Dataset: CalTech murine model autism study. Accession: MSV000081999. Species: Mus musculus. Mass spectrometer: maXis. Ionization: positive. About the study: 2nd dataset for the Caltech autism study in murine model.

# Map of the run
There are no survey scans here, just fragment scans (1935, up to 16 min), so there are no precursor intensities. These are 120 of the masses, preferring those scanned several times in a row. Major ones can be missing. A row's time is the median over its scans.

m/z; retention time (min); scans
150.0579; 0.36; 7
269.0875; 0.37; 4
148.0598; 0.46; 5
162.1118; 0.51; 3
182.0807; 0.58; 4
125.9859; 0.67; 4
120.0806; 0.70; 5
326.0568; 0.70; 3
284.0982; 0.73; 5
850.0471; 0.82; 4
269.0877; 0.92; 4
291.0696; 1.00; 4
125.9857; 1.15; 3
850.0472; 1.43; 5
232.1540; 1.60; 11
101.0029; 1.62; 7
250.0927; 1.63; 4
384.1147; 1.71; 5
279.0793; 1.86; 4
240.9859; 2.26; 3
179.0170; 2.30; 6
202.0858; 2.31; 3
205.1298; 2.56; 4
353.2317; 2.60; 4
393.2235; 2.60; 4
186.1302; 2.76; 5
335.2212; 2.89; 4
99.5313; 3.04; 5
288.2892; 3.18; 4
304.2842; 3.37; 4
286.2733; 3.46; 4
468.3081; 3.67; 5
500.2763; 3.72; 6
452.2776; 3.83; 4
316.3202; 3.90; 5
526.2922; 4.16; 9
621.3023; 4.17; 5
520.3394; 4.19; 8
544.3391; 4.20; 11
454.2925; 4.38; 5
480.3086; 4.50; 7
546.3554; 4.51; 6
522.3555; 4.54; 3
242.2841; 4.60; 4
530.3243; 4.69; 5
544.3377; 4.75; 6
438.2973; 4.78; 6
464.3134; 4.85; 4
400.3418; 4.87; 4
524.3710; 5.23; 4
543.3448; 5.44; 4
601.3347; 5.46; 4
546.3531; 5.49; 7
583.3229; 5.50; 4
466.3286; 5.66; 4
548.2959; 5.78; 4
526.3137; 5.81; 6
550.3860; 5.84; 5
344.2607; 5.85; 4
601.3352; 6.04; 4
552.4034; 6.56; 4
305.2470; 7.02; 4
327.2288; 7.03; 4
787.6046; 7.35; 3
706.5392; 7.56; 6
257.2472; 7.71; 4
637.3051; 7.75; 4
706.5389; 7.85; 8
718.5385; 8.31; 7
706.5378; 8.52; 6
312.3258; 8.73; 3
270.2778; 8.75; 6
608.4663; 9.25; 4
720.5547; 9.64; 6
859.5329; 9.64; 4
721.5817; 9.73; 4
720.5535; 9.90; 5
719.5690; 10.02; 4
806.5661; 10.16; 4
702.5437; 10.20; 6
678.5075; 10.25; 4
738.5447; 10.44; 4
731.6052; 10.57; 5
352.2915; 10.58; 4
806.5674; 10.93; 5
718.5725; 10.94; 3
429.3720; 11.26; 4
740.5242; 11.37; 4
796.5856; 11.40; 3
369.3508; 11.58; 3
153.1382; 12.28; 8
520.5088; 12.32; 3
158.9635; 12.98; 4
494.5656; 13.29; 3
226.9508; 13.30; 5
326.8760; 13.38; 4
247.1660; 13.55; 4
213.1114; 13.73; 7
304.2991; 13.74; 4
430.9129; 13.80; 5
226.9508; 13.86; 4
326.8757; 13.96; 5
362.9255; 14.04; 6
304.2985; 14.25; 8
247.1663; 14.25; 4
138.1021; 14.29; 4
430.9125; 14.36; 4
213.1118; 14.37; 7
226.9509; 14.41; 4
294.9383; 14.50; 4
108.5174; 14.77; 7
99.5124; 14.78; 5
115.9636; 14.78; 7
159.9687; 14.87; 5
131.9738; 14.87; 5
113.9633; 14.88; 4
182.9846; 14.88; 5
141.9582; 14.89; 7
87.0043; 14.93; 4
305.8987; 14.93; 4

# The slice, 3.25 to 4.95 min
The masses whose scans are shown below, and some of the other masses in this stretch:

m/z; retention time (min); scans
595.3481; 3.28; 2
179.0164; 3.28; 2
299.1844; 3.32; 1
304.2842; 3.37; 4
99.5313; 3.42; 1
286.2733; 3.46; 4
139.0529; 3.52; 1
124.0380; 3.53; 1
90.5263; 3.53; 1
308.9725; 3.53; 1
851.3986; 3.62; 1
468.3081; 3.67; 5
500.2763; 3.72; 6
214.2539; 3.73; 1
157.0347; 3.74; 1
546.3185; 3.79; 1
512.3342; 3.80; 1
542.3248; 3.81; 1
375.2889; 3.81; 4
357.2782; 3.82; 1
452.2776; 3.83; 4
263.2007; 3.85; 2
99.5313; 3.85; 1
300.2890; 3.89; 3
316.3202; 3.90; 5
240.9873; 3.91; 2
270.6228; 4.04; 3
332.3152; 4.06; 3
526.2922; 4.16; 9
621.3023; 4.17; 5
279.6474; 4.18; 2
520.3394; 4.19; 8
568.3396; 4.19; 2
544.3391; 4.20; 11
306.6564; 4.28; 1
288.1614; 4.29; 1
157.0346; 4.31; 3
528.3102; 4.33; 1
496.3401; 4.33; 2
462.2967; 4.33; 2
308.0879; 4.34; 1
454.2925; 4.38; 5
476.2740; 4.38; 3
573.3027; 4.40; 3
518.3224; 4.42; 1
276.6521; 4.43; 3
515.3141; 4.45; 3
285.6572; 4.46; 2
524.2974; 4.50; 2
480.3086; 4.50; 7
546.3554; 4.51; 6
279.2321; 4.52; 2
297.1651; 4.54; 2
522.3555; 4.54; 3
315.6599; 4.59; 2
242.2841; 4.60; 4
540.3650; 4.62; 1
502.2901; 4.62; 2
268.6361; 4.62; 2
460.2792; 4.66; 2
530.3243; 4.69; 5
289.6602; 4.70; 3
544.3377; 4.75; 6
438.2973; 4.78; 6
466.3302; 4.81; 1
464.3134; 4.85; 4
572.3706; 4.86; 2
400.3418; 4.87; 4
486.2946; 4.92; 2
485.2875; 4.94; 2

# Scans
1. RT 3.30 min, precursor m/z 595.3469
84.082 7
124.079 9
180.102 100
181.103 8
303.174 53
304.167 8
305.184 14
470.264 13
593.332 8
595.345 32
Tentative composition C33H47N4O6+. Estimated probability 0.58. Likely class: Tetrapyrroles and derivatives.
Peak formulas, by exact mass: 84.082 = C5H10N+ | 180.102 = C10H14NO2+ | 303.174 = C22H23O+ | 305.184 = C17H25N2O3+ | 470.264 = C26H36N3O5+ | 595.345 = precursor

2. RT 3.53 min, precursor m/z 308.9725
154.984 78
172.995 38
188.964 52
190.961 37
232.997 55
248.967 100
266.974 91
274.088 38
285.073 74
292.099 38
Formula: undetermined. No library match.

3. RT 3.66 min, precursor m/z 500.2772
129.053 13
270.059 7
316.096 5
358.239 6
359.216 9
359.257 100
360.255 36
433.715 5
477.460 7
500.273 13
Lipid: LPE 20:5 (C25H42NO7P, [M+H]+).
Peak formulas, by exact mass: 129.053 = C6H9O3+ | 316.096 = C13H19NO6P+ | 358.239 = C22H32NO3+ | 359.257 = C23H35O3+ | 360.255 = C22H34NO3+

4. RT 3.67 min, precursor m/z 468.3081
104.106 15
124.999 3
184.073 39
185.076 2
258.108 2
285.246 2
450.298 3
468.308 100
Level 3: LPC 14:0 | C22H46NO7P | [M+H]+.
Peak formulas, by exact mass: 104.106 = C5H14NO+ | 124.999 = C2H6O4P+ | 184.073 = C5H15NO4P+ | 450.298 = C22H45NO6P+ (loss of H2O) | 468.308 = precursor

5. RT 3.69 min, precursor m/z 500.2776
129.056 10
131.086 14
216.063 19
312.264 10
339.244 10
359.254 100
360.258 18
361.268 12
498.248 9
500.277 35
Fragments are those of a lysophosphatidylethanolamine. Mass fits LPE 20:5, C25H42NO7P, as [M+H]+.
Peak formulas, by exact mass: 129.056 = C6H9O3+ | 131.086 = C10H11+ | 216.063 = C5H15NO6P+ | 500.277 = precursor

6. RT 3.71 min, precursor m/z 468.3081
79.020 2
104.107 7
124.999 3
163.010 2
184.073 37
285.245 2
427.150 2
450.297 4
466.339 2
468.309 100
[M+H]+ of LPC 14:0, C22H46NO7P (rule-based lipid annotation).
Peak formulas, by exact mass: 104.107 = C5H14NO+ | 124.999 = C2H6O4P+ | 184.073 = C5H15NO4P+ | 450.297 = C22H45NO6P+ (loss of H2O) | 468.309 = precursor

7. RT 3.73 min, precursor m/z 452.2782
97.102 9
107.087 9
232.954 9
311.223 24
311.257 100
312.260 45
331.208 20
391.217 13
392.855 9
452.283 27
lysophosphatidylethanolamine; LPE 16:1; C21H42NO7P; [M+H]+.
Peak formulas, by exact mass: 97.102 = C7H13+ | 311.223 = C18H31O4+ | 311.257 = C19H35O3+

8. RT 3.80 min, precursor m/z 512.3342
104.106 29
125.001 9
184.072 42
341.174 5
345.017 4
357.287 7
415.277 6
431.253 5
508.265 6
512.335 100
Ion formula C24H51NO8P+; adduct and structure open. Estimated probability 0.97. Likely class: Glycerophospholipids.
Peak formulas, by exact mass: 104.106 = C5H14NO+ | 125.001 = C2H6O4P+ | 184.072 = C5H15NO4P+ | 341.174 = C14H30O7P+ | 431.253 = C22H40O6P+ | 512.335 = precursor

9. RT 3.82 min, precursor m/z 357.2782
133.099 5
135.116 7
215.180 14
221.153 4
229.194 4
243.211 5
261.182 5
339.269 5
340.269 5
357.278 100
Ion formula C24H37O2+; adduct and structure open. Estimated probability 0.97.
Peak formulas, by exact mass: 135.116 = C10H15+ | 215.180 = C16H23+ | 221.153 = C14H21O2+ | 229.194 = C17H25+ | 243.211 = C18H27+ | 339.269 = C24H35O+ (loss of H2O) | 357.278 = precursor

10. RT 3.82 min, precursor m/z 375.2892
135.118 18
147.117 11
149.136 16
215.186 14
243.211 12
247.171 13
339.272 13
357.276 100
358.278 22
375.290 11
Ion formula C24H39O3+; adduct and structure open. Estimated probability 1.00. Likely class: Steroids and steroid derivatives.
Peak formulas, by exact mass: 147.117 = C11H15+ | 243.211 = C18H27+ | 247.171 = C16H23O2+ | 357.276 = C24H37O2+ (loss of H2O) | 375.290 = precursor

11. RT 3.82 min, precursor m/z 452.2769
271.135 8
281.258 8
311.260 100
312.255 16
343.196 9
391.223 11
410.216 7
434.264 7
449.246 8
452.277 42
LPE 16:1, C21H42NO7P, [M+H]+; lysophosphatidylethanolamine by its class-specific fragments.
Peak formulas, by exact mass: 311.260 = C19H35O3+ | 312.255 = C18H34NO3+ | 391.223 = C19H36O6P+ (loss of C2H7NO) | 434.264 = C21H41NO6P+ (loss of H2O) | 452.277 = precursor

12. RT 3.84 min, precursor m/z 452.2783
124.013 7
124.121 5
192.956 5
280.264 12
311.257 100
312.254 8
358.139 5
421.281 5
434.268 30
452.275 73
[M+H]+ of LPE 16:1, C21H42NO7P (rule-based lipid annotation).
Peak formulas, by exact mass: 280.264 = C18H34NO+ | 311.257 = C19H35O3+ | 312.254 = C18H34NO3+ | 434.268 = C21H41NO6P+ (loss of H2O) | 452.275 = precursor

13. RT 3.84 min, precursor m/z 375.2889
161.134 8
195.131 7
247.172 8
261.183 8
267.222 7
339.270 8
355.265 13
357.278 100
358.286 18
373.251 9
Ion formula C24H39O3+; adduct and structure open. Estimated probability 1.00.
Peak formulas, by exact mass: 261.183 = C17H25O2+ | 339.270 = C24H35O+ (loss of 2 H2O) | 357.278 = C24H37O2+ (loss of H2O) | 358.286 = C24H38O2+•

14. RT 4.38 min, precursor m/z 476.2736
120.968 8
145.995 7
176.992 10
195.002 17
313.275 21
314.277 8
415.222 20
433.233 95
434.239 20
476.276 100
[M+Na]+ of C21H44NO7P. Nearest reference: LPE 16:0; the fit is partial. Belongs to lysophosphatidylethanolamine.
Peak formulas, by exact mass: 120.968 = C2H2O4P+ | 176.992 = C3H7NaO5P+ | 195.002 = C3H9NaO6P+ | 313.275 = C19H37O3+ | 415.222 = C19H37NaO6P+ (loss of C2H7NO) | 433.233 = C19H39NaO7P+ (loss of C2H5N) | 476.276 = precursor

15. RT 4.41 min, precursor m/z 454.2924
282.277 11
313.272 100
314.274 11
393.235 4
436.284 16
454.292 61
Comes out with scan 14, and together they fit one molecule, C21H44NO7P, as [M+Na]+ there and [M+H]+ here. Lipid: LPE 16:0 (C21H44NO7P, [M+H]+).
Peak formulas, by exact mass: 282.277 = C18H36NO+ | 313.272 = C19H37O3+ | 436.284 = C21H43NO6P+ (loss of H2O) | 454.292 = precursor

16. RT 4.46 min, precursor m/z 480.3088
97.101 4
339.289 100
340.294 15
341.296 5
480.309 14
lysophosphatidylethanolamine; LPE 18:1; C23H46NO7P; [M+H]+.
Peak formulas, by exact mass: 97.101 = C7H13+ | 339.289 = C21H39O3+ | 480.309 = precursor

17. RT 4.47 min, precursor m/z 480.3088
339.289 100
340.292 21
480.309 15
Lipid: LPE 18:1 (C23H46NO7P, [M+H]+).
Peak formulas, by exact mass: 339.289 = C21H39O3+ | 480.309 = precursor

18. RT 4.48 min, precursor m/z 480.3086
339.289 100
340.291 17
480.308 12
Level 3: LPE 18:1 | C23H46NO7P | [M+H]+.
Peak formulas, by exact mass: 339.289 = C21H39O3+ | 480.308 = precursor

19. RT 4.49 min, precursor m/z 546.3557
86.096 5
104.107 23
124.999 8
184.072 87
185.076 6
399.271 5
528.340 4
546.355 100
lysophosphatidylcholine; LPC 20:3; C28H52NO7P; [M+H]+.
Peak formulas, by exact mass: 86.096 = C5H12N+ | 104.107 = C5H14NO+ | 124.999 = C2H6O4P+ | 184.072 = C5H15NO4P+ | 546.355 = precursor

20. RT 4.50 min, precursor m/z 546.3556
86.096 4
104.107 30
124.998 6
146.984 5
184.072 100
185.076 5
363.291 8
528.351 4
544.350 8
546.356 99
Likely formula C28H52NO7P ([M+H]+, ion C28H53NO7P+). Estimated probability 0.96. Likely class: Glycerophospholipids.
Peak formulas, by exact mass: 86.096 = C5H12N+ | 104.107 = C5H14NO+ | 146.984 = C4H4O4P+ | 184.072 = C5H15NO4P+ | 363.291 = C23H39O3+ | 546.356 = precursor

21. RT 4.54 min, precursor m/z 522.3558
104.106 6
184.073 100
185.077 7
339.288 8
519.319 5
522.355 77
lysophosphatidylcholine; LPC 18:1; C26H52NO7P; [M+H]+. The chain is known only by its carbons and double bonds.
Peak formulas, by exact mass: 104.106 = C5H14NO+ | 184.073 = C5H15NO4P+ | 339.288 = C21H39O3+ | 522.355 = precursor

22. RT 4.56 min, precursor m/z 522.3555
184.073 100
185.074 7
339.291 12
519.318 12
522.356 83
[M+H]+ of LPC 18:1, C26H52NO7P (rule-based lipid annotation).
Peak formulas, by exact mass: 184.073 = C5H15NO4P+ | 339.291 = C21H39O3+ | 522.356 = precursor

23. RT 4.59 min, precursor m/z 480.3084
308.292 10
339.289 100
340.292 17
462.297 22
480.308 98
Lipid: LPE 18:1 (C23H46NO7P, [M+H]+).
Peak formulas, by exact mass: 308.292 = C20H38NO+ | 339.289 = C21H39O3+ | 462.297 = C23H45NO6P+ (loss of H2O) | 480.308 = precursor

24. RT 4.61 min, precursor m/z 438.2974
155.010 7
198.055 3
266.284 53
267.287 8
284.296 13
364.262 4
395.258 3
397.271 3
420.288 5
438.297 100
[M+H]+ of C21H44NO6P. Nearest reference: LPE O-16:1; the fit is partial.
Peak formulas, by exact mass: 155.010 = C3H8O5P+ | 266.284 = C18H36N+ | 284.296 = C18H38NO+ | 364.262 = C18H39NO4P+ (loss of C3H6O2) | 420.288 = C21H43NO5P+ (loss of H2O) | 438.297 = precursor

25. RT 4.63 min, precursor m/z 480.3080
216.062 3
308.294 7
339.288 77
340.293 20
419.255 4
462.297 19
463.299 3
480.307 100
Level 3: LPE 18:1 | C23H46NO7P | [M+H]+. Double-bond position and branching are not determined.
Peak formulas, by exact mass: 216.062 = C5H15NO6P+ | 308.294 = C20H38NO+ | 339.288 = C21H39O3+ | 419.255 = C21H40O6P+ (loss of C2H7NO) | 462.297 = C23H45NO6P+ (loss of H2O) | 480.307 = precursor

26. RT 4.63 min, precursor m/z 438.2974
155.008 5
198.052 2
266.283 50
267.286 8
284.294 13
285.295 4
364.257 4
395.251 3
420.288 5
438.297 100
Likely formula C21H44NO6P ([M+H]+, ion C21H45NO6P+). Estimated probability 0.97. Likely class: Glycerophospholipids.
Peak formulas, by exact mass: 198.052 = C5H13NO5P+ | 266.283 = C18H36N+ | 284.294 = C18H38NO+ | 420.288 = C21H43NO5P+ (loss of H2O) | 438.297 = precursor

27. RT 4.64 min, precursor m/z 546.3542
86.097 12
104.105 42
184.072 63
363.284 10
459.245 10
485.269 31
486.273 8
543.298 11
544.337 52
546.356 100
Lipid: LPC 20:3 (C28H52NO7P, [M+H]+).
Peak formulas, by exact mass: 86.097 = C5H12N+ | 546.356 = precursor

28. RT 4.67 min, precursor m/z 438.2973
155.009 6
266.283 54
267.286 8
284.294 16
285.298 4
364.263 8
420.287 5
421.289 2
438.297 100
C21H44NO6P, [M+H]+: LPE O-16:1 or an isomer (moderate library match).
Peak formulas, by exact mass: 155.009 = C3H8O5P+ | 266.283 = C18H36N+ | 284.294 = C18H38NO+ | 364.263 = C18H39NO4P+ (loss of C3H6O2) | 420.287 = C21H43NO5P+ (loss of H2O) | 438.297 = precursor

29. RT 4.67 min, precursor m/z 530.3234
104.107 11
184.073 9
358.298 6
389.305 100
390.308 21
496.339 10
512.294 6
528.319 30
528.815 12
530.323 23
Ion formula C27H49NO7P+; adduct and structure open. Estimated probability 0.98. Likely class: Glycerophospholipids.
Peak formulas, by exact mass: 104.107 = C5H14NO+ | 184.073 = C5H15NO4P+ | 389.305 = C25H41O3+ | 530.323 = precursor

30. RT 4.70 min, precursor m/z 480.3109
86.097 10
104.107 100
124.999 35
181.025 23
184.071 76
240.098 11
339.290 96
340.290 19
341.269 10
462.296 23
Ion formula C23H47NO7P+; adduct and structure open. Estimated probability 1.00.
Peak formulas, by exact mass: 86.097 = C5H12N+ | 104.107 = C5H14NO+ | 124.999 = C2H6O4P+ | 181.025 = C5H10O5P+ | 240.098 = C8H19NO5P+ | 339.290 = C21H39O3+ | 341.269 = C20H37O4+ | 462.296 = C23H45NO6P+ (loss of H2O)

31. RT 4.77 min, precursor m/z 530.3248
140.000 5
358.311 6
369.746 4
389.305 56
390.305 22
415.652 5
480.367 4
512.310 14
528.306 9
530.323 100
Fragments are those of a lysophosphatidylethanolamine. Mass fits LPE 22:4, C27H48NO7P, as [M+H]+.
Peak formulas, by exact mass: 358.311 = C24H40NO+ | 389.305 = C25H41O3+ | 512.310 = C27H47NO6P+ (loss of H2O) | 530.323 = precursor

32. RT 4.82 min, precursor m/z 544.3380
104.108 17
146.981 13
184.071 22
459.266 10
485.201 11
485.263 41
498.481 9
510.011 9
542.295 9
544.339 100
Ion formula C26H52NNaO7P+; adduct and structure open. This scan alone may not settle the call.

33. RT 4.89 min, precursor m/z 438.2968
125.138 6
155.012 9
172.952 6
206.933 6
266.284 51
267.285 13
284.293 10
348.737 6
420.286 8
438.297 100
Tentative composition C23H45KNO4+. This ion alone may not settle the call. Estimated probability 0.88.
Peak formulas, by exact mass: 266.284 = C18H36N+ | 284.293 = C18H38NO+ | 420.286 = C23H43KNO3+ (loss of H2O) | 438.297 = precursor

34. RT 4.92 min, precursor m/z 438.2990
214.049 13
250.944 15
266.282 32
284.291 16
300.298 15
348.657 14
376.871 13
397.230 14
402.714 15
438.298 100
Tentative composition C21H45NO6P+. This scan alone may not settle the call.

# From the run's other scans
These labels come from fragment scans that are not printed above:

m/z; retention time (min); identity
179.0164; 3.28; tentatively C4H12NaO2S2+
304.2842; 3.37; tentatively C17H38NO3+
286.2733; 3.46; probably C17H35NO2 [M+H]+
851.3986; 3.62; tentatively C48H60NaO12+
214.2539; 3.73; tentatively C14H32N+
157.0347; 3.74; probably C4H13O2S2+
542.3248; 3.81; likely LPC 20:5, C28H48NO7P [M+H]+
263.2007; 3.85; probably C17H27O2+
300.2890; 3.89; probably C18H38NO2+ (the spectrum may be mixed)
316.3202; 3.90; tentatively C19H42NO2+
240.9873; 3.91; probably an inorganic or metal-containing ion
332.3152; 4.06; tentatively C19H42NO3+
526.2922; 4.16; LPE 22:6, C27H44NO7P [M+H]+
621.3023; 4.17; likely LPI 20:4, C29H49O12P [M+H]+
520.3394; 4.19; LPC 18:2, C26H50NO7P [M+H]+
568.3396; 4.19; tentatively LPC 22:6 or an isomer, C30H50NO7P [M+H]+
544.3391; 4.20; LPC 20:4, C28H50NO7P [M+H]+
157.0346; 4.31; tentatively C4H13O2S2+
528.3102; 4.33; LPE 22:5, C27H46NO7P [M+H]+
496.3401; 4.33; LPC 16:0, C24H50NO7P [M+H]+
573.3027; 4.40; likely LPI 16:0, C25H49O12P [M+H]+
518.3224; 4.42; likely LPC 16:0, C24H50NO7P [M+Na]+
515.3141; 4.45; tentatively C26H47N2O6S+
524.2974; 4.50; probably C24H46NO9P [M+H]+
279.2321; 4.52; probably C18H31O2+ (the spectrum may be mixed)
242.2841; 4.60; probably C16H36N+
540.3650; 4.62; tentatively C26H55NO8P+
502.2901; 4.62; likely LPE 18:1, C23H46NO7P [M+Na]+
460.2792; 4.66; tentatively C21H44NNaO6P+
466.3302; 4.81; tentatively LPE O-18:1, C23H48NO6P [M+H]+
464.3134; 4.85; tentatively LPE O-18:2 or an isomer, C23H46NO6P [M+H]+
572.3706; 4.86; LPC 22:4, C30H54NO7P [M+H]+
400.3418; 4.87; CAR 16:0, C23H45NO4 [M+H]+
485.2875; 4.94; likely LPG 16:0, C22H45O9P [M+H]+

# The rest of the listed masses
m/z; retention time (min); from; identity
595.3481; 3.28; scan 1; tentatively C33H47N4O6+
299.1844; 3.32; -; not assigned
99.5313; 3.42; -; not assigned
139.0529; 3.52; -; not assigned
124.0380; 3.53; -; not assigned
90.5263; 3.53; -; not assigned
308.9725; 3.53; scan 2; not assigned
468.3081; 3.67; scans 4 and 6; LPC 14:0, C22H46NO7P [M+H]+
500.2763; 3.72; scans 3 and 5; LPE 20:5, C25H42NO7P [M+H]+
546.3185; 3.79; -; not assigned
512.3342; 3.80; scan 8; C24H51NO8P+
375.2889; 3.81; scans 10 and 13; C24H39O3+
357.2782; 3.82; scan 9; C24H37O2+
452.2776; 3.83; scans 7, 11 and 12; LPE 16:1, C21H42NO7P [M+H]+
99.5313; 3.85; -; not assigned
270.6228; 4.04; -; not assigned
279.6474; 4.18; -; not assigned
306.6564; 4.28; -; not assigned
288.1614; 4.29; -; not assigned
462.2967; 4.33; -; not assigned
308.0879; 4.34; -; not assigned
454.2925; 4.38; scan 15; LPE 16:0, C21H44NO7P [M+H]+
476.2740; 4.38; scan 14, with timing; probably [M+Na]+ of the molecule that gives 454.2925 (LPE 16:0)
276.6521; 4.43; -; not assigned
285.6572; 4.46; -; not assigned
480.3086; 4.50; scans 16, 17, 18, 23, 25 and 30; LPE 18:1, C23H46NO7P [M+H]+
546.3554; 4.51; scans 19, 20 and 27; LPC 20:3, C28H52NO7P [M+H]+
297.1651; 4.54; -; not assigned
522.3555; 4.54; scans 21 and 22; LPC 18:1, C26H52NO7P [M+H]+
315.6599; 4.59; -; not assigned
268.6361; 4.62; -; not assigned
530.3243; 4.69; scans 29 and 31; LPE 22:4, C27H48NO7P [M+H]+
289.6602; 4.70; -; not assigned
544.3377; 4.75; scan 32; probably C26H52NNaO7P+
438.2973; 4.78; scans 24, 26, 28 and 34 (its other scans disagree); tentatively LPE O-16:1 or an isomer, C21H44NO6P [M+H]+
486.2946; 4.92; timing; probably [M+Na]+ of the molecule that gives 464.3134 (tentatively LPE O-18:2 or an isomer)

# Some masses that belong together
- At 4.38 min, 2 masses probably come from one molecule, LPE 16:0 (C21H44NO7P): 454.2925 [M+H]+ and 476.2740 [M+Na]+.
- At 4.85 min, 2 masses probably come from one molecule, tentatively LPE O-18:2 or an isomer (C23H46NO6P): 464.3134 [M+H]+ and 486.2946 [M+Na]+.